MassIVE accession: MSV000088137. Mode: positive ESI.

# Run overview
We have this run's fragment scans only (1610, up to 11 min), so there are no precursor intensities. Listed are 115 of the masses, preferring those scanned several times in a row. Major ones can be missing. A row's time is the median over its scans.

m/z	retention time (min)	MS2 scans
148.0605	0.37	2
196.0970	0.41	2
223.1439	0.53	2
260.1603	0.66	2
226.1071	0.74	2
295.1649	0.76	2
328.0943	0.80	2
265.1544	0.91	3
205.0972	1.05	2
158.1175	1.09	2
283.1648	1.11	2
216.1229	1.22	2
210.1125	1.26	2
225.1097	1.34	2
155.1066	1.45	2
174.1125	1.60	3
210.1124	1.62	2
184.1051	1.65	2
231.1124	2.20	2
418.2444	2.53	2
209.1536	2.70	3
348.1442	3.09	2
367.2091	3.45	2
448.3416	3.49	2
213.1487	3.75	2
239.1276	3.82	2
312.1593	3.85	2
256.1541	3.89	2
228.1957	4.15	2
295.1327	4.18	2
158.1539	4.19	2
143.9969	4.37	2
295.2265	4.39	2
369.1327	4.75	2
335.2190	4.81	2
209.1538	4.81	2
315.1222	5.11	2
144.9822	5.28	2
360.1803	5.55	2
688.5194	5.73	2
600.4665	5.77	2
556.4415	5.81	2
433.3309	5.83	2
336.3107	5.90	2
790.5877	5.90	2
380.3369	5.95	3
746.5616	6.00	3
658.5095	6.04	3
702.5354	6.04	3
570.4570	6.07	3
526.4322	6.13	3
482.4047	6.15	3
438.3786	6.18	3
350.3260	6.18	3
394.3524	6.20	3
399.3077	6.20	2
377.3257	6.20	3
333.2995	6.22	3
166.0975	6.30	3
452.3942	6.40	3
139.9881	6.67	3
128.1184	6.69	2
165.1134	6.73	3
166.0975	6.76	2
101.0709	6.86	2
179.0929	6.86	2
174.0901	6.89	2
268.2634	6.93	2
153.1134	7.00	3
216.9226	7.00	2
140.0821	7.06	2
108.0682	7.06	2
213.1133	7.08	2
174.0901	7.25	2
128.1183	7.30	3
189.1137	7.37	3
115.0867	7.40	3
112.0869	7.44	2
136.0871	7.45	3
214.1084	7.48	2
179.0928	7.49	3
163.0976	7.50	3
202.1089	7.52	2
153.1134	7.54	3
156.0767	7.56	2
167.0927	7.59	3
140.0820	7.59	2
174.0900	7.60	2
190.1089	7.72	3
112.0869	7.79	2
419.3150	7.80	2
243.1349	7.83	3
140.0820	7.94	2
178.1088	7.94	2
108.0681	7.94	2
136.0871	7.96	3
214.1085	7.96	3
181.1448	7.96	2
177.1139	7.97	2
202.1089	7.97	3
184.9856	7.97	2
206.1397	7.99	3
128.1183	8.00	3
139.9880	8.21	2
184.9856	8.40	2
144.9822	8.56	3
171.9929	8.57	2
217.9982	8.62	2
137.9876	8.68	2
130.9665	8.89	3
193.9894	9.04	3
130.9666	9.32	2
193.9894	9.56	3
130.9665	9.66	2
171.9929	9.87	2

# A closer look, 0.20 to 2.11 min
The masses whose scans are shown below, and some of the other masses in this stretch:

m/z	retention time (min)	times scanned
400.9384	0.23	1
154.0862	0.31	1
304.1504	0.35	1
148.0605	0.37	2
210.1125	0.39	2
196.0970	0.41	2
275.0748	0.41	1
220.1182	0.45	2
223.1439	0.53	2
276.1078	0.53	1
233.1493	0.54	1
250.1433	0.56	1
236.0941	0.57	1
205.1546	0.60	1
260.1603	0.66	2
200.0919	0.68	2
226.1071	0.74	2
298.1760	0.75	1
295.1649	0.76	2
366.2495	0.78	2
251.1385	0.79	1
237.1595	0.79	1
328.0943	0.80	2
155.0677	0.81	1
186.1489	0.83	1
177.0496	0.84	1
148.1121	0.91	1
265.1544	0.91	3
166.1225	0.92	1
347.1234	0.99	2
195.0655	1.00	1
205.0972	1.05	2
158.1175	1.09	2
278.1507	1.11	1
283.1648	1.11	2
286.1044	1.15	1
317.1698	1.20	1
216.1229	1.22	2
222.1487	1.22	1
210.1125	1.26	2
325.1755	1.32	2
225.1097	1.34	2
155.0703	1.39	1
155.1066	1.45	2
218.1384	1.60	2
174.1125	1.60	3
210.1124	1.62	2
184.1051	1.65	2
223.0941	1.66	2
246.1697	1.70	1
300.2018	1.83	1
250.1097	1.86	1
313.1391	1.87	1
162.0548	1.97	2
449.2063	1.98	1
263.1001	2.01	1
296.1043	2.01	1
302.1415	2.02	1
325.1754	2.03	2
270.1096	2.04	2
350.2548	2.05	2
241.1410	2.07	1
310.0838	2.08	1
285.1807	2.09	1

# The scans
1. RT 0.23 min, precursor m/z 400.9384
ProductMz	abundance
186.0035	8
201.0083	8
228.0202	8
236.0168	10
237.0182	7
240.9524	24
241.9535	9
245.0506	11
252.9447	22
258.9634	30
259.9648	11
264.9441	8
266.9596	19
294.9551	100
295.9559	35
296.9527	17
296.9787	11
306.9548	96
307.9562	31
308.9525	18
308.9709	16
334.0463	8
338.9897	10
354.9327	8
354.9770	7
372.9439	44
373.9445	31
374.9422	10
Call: Reads as inorganic or metal-containing ion. Estimated probability 0.65.

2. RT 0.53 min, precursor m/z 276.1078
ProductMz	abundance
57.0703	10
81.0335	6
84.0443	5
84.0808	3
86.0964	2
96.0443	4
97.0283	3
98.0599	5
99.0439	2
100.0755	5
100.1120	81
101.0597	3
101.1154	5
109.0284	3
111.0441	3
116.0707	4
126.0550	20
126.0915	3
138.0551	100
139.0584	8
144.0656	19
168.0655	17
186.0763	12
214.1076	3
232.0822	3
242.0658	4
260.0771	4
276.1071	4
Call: Ion formula C11H18NO7+; adduct and structure open. Estimated probability 1.00. Class: Organooxygen compounds.

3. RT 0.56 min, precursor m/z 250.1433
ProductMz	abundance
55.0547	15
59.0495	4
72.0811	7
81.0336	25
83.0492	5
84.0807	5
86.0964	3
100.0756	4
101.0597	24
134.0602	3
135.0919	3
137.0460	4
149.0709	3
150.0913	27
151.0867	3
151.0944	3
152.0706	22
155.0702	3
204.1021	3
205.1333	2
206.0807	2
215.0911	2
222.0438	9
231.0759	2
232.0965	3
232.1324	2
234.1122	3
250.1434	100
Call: Ion formula C14H20NO3+; adduct and structure open. Estimated probability 0.96.

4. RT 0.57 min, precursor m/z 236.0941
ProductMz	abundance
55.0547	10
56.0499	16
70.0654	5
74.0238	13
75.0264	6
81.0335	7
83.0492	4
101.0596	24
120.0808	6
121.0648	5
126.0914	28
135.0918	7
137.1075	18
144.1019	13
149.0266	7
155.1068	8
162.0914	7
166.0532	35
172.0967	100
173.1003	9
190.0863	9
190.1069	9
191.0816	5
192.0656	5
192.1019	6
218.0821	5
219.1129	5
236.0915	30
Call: Likely formula C12H13NO4 ([M+H]+, ion C12H14NO4+).

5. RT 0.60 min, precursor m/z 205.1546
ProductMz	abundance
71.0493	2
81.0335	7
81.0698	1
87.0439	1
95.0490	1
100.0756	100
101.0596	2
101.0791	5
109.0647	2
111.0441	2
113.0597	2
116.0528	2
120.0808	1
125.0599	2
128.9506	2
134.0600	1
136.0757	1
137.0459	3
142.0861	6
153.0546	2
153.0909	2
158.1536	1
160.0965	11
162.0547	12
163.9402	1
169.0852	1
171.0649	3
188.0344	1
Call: Ion formula C9H21N2O3+; adduct and structure open. Estimated probability 0.98.

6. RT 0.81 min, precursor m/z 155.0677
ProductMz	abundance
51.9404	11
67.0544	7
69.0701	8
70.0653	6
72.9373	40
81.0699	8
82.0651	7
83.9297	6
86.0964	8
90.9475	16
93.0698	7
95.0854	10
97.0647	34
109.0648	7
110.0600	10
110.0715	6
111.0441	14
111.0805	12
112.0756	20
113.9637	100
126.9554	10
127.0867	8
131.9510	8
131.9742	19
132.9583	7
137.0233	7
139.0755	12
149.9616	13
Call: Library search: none. No formula scored well. Fragments with one fitting formula: 111.0441 C6H7O2+, 110.0715 C5H8N3+, 110.0600 C6H8NO+, 82.0651 C5H8N+, 69.0701 C5H9+.

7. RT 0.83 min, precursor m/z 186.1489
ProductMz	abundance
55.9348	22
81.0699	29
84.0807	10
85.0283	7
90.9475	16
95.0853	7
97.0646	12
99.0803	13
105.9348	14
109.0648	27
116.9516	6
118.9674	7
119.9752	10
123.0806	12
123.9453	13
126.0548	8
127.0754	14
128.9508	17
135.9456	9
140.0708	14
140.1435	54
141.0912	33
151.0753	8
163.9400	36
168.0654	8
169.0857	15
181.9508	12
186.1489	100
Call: Likely formula C10H19NO2 ([M+H]+, ion C10H20NO2+). Estimated probability 0.95. Class: Carboxylic acids and derivatives.

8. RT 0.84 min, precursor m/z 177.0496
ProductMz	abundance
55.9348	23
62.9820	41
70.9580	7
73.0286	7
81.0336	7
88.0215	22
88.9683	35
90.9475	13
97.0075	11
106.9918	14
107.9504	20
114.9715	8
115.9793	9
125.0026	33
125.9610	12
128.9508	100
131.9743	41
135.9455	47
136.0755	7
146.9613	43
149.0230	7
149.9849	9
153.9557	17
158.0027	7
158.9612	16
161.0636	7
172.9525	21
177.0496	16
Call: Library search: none. No formula scored well. Fragments with one fitting formula: 73.0286 C3H5O2+.

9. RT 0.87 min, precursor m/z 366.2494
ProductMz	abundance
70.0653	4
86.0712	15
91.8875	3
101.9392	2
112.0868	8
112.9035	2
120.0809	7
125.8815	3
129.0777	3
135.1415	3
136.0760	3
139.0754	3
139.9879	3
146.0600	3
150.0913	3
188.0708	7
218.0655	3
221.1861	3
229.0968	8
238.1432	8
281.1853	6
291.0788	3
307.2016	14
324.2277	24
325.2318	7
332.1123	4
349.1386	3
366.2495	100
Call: Likely formula C18H31N5O3 ([M+H]+, ion C18H32N5O3+). This scan alone may not settle the call. Estimated probability 0.80.
Chance of each structure for C18H31N5O3 [M+H]+:
- N=C(N)N1CCN(CCCCN2C(=O)CC3(CCCC3)C(O)C2=O)CC1 (in silico), p=0.15
- not listed, p=0.85

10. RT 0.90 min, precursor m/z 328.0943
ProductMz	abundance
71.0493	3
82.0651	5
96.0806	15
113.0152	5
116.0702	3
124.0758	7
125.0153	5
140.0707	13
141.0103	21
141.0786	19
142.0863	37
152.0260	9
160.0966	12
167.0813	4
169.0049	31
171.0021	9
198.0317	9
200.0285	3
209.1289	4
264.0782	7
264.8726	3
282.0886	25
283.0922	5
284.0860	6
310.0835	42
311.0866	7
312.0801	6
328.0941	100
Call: Likely formula C15H18ClNO5 ([M+H]+, ion C15H19ClNO5+). Estimated probability 0.97. Class: Carboxylic acids and derivatives.

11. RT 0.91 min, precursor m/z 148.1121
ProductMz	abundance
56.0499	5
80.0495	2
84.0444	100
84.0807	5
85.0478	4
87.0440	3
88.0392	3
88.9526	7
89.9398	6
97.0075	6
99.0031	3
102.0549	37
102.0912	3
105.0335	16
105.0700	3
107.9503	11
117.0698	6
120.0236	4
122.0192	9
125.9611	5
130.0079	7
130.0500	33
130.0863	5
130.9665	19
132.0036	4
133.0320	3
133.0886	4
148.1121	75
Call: Best ion formula, uncertain: C10H14N+. Possibly formed in the source. Much of the strong signal is not assigned to this ion.

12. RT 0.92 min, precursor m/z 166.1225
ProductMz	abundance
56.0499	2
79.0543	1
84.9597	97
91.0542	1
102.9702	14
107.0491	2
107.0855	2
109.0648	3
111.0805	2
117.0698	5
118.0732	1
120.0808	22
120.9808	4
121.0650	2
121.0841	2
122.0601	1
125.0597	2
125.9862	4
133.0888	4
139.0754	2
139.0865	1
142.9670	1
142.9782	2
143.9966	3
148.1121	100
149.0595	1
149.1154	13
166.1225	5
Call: Ion formula C10H16NO+; adduct and structure open. Much of the strong signal is not assigned to this ion.

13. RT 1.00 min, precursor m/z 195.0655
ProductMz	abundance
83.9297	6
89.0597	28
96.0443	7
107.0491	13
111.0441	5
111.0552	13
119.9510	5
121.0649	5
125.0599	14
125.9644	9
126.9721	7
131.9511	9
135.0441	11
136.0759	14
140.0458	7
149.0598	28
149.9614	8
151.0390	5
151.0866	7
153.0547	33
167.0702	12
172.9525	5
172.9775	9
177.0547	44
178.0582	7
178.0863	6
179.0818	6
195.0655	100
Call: Likely formula C10H10O4 ([M+H]+, ion C10H11O4+). Estimated probability 0.95.

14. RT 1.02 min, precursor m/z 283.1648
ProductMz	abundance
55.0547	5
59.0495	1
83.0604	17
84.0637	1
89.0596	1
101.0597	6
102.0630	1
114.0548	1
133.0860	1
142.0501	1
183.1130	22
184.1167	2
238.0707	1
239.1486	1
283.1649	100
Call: Best ion formula, uncertain: C14H23N2O4+. Estimated probability 0.62.
Chance of each structure for C14H23N2O4 [M]+:
- Cc1n(CCCCC(=O)O)cc[n+]1CCCCC(=O)O (in silico), p=0.16
- not listed, p=0.84

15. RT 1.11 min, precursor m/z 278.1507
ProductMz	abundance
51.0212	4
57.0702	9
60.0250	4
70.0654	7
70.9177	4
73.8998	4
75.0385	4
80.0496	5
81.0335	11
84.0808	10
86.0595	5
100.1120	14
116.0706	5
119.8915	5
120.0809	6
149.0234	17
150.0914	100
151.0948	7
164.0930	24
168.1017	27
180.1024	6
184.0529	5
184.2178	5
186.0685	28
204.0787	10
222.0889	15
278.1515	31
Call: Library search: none. No formula scored well. Mass differences fit C4H8 to 222.0889. Fragments with one fitting formula: 150.0914 C9H12NO+, 100.1120 C6H14N+, 84.0808 C5H10N+, 81.0335 C5H5O+, 57.0702 C4H9+.

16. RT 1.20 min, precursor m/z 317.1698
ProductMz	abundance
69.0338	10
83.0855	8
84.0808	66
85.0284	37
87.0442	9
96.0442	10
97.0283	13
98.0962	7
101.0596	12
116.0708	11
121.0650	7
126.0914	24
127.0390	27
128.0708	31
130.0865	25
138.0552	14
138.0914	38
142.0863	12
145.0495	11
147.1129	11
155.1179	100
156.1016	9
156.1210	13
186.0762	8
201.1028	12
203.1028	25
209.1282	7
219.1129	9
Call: Likely formula C14H24N2O6 ([M+H]+, ion C14H25N2O6+). Estimated probability 0.77.

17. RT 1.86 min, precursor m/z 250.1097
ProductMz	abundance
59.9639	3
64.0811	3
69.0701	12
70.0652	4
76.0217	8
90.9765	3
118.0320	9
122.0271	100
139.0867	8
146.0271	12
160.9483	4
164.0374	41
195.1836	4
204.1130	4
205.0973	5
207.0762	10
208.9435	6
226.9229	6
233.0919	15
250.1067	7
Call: Likely formula C10H19NO4S ([M+H]+, ion C10H20NO4S+). Estimated probability 0.94. Class: Carboxylic acids and derivatives.
Chance of each structure for C10H19NO4S [M+H]+:
- N-acetylfelinine*, CC(=O)NC(CSC(C)(C)CCO)C(=O)O, p=0.17
- CC(=O)NC(CSCCC(C)(C)O)C(=O)O, p=0.04
- not listed, p=0.79

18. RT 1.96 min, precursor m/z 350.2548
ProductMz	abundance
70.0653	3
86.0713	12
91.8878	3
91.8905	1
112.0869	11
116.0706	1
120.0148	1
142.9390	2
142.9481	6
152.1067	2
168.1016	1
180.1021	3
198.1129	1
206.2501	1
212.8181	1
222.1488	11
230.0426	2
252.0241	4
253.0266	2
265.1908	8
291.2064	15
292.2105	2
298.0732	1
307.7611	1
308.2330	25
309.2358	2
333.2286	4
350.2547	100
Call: Likely formula C18H31N5O2 ([M+H]+, ion C18H32N5O2+). Estimated probability 0.90.
Chance of each structure for C18H31N5O2 [M+H]+:
- N=C(N)N1CCN(CCCCN2C(=O)CC3(CCCC3)CC2=O)CC1 (in silico), p=0.19
- not listed, p=0.81

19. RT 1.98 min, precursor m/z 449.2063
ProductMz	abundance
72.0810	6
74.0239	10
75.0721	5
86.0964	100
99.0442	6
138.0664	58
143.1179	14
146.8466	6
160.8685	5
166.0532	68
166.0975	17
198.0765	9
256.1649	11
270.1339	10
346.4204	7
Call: Likely formula C18H32N4O7S ([M+H]+, ion C18H33N4O7S+). Estimated probability 0.91. Class: Polypeptides.
Chance of each structure for C18H32N4O7S [M+H]+:
- CC(=O)NC(C)C(=O)NCC(=O)NC(CC(C)C)C(=O)NC(CCS(C)=O)C(=O)O (in silico), p=0.06
- CCC(C)C(NC(=O)CNC(=O)C(C)NC(C)=O)C(=O)NC(CCS(C)=O)C(=O)O (in silico), p=0.04
- not listed, p=0.90

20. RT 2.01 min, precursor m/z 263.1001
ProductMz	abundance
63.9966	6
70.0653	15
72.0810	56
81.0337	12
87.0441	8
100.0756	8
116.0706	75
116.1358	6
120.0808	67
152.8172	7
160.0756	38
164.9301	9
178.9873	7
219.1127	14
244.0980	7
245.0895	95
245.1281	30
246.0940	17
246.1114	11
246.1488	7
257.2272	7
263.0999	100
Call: Ion formula C11H16N2NaO4+; adduct and structure open. Another ion of the same compound would help confirm this. Estimated probability 0.97.

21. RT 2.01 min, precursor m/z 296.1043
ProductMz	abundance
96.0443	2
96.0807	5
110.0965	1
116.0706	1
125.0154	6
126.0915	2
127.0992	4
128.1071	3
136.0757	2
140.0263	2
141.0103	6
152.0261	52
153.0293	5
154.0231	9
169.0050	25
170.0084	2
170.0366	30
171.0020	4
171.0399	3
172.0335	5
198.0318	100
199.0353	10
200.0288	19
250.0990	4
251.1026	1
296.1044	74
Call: Likely formula C15H18ClNO3 ([M+H]+, ion C15H19ClNO3+). Estimated probability 0.94. Class: Carboxylic acids and derivatives.

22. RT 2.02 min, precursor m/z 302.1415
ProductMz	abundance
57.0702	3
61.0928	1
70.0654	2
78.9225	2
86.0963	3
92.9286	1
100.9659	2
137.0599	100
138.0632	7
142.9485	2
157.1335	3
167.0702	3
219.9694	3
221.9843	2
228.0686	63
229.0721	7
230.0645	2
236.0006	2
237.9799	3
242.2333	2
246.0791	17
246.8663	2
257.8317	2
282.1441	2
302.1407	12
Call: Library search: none. Candidate ion formulas, none certain: C14H24NO4S+, score 0.70. Top candidate: [M+H]+ of C14H23NO4S. Mass differences fit C4H8 to 246.0791. Fragments with one fitting formula: 137.0599 C8H9O2+.

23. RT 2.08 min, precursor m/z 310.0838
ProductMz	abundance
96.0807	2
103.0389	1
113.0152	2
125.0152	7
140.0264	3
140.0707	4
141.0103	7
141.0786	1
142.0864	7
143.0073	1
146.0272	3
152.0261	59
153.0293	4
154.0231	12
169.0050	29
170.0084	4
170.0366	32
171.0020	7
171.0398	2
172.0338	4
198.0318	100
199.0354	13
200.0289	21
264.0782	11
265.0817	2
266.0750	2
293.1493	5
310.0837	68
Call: Likely formula C15H16ClNO4 ([M+H]+, ion C15H17ClNO4+). Estimated probability 0.95. Class: Carboxylic acids and derivatives.
Chance of each structure for C15H16ClNO4 [M+H]+:
- O=C(O)CC1=CCCN(C(C(=O)O)c2ccccc2Cl)C1 (in silico), p=0.12
- O=C(O)CC1=CCN(C(C(=O)O)c2ccccc2Cl)CC1 (in silico), p=0.03
- not listed, p=0.85

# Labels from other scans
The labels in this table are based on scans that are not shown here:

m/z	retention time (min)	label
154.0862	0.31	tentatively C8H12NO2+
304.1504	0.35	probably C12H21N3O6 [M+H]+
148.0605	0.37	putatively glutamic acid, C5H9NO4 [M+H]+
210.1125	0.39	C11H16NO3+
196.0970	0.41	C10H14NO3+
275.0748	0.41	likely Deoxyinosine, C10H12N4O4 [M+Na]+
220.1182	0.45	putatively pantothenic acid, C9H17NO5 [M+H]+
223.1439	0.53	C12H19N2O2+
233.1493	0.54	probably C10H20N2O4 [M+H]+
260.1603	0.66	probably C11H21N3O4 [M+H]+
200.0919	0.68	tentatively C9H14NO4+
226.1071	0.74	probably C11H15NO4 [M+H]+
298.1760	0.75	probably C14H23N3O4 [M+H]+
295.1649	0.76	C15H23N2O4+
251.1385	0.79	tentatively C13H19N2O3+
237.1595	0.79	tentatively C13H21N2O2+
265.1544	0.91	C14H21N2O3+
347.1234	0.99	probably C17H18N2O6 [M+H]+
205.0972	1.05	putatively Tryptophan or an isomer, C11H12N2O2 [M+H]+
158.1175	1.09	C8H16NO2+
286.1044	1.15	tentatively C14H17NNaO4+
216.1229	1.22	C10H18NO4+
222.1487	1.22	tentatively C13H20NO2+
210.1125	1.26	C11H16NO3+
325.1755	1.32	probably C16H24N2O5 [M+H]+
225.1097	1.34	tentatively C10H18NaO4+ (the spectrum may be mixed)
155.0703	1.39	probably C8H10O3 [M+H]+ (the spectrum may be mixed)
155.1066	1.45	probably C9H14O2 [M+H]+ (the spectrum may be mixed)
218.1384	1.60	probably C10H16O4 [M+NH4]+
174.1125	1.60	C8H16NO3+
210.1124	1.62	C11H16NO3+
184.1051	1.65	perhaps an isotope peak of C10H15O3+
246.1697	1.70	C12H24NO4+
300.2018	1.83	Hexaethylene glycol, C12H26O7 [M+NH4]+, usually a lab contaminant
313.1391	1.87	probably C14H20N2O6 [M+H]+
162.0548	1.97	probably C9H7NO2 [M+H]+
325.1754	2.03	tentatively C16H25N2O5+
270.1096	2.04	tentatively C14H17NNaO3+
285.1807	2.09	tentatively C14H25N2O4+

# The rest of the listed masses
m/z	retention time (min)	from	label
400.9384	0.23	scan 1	probably an inorganic or metal-containing ion
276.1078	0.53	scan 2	C11H18NO7+
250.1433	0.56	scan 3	C14H20NO3+
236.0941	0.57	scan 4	probably C12H13NO4 [M+H]+
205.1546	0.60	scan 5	C9H21N2O3+
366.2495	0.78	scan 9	probably C18H31N5O3 [M+H]+
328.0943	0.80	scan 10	probably C15H18ClNO5 [M+H]+
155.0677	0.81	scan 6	no label
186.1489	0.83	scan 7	probably C10H19NO2 [M+H]+
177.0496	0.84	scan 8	no label
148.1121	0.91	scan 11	tentatively C10H14N+ (the spectrum may be mixed)
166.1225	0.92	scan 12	probably C10H16NO+ (the spectrum may be mixed)
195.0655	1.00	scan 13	probably C10H10O4 [M+H]+
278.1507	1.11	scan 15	no label
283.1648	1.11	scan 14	tentatively C14H23N2O4+
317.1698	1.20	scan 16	probably C14H24N2O6 [M+H]+
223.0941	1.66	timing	probably [M+Na]+ of the molecule that gives 218.1384 (C10H16O4)
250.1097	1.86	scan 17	probably C10H19NO4S [M+H]+
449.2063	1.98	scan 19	probably C18H32N4O7S [M+H]+
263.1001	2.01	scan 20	probably C11H16N2NaO4+
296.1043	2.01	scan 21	probably C15H18ClNO3 [M+H]+
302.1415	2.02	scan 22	no label
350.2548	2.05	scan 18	probably C18H31N5O2 [M+H]+
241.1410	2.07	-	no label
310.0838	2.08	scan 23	probably C15H16ClNO4 [M+H]+

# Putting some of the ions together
- At 1.60 min, 2 masses probably come from one molecule, C10H16O4: 218.1384 [M+NH4]+ and 223.0941 [M+Na]+.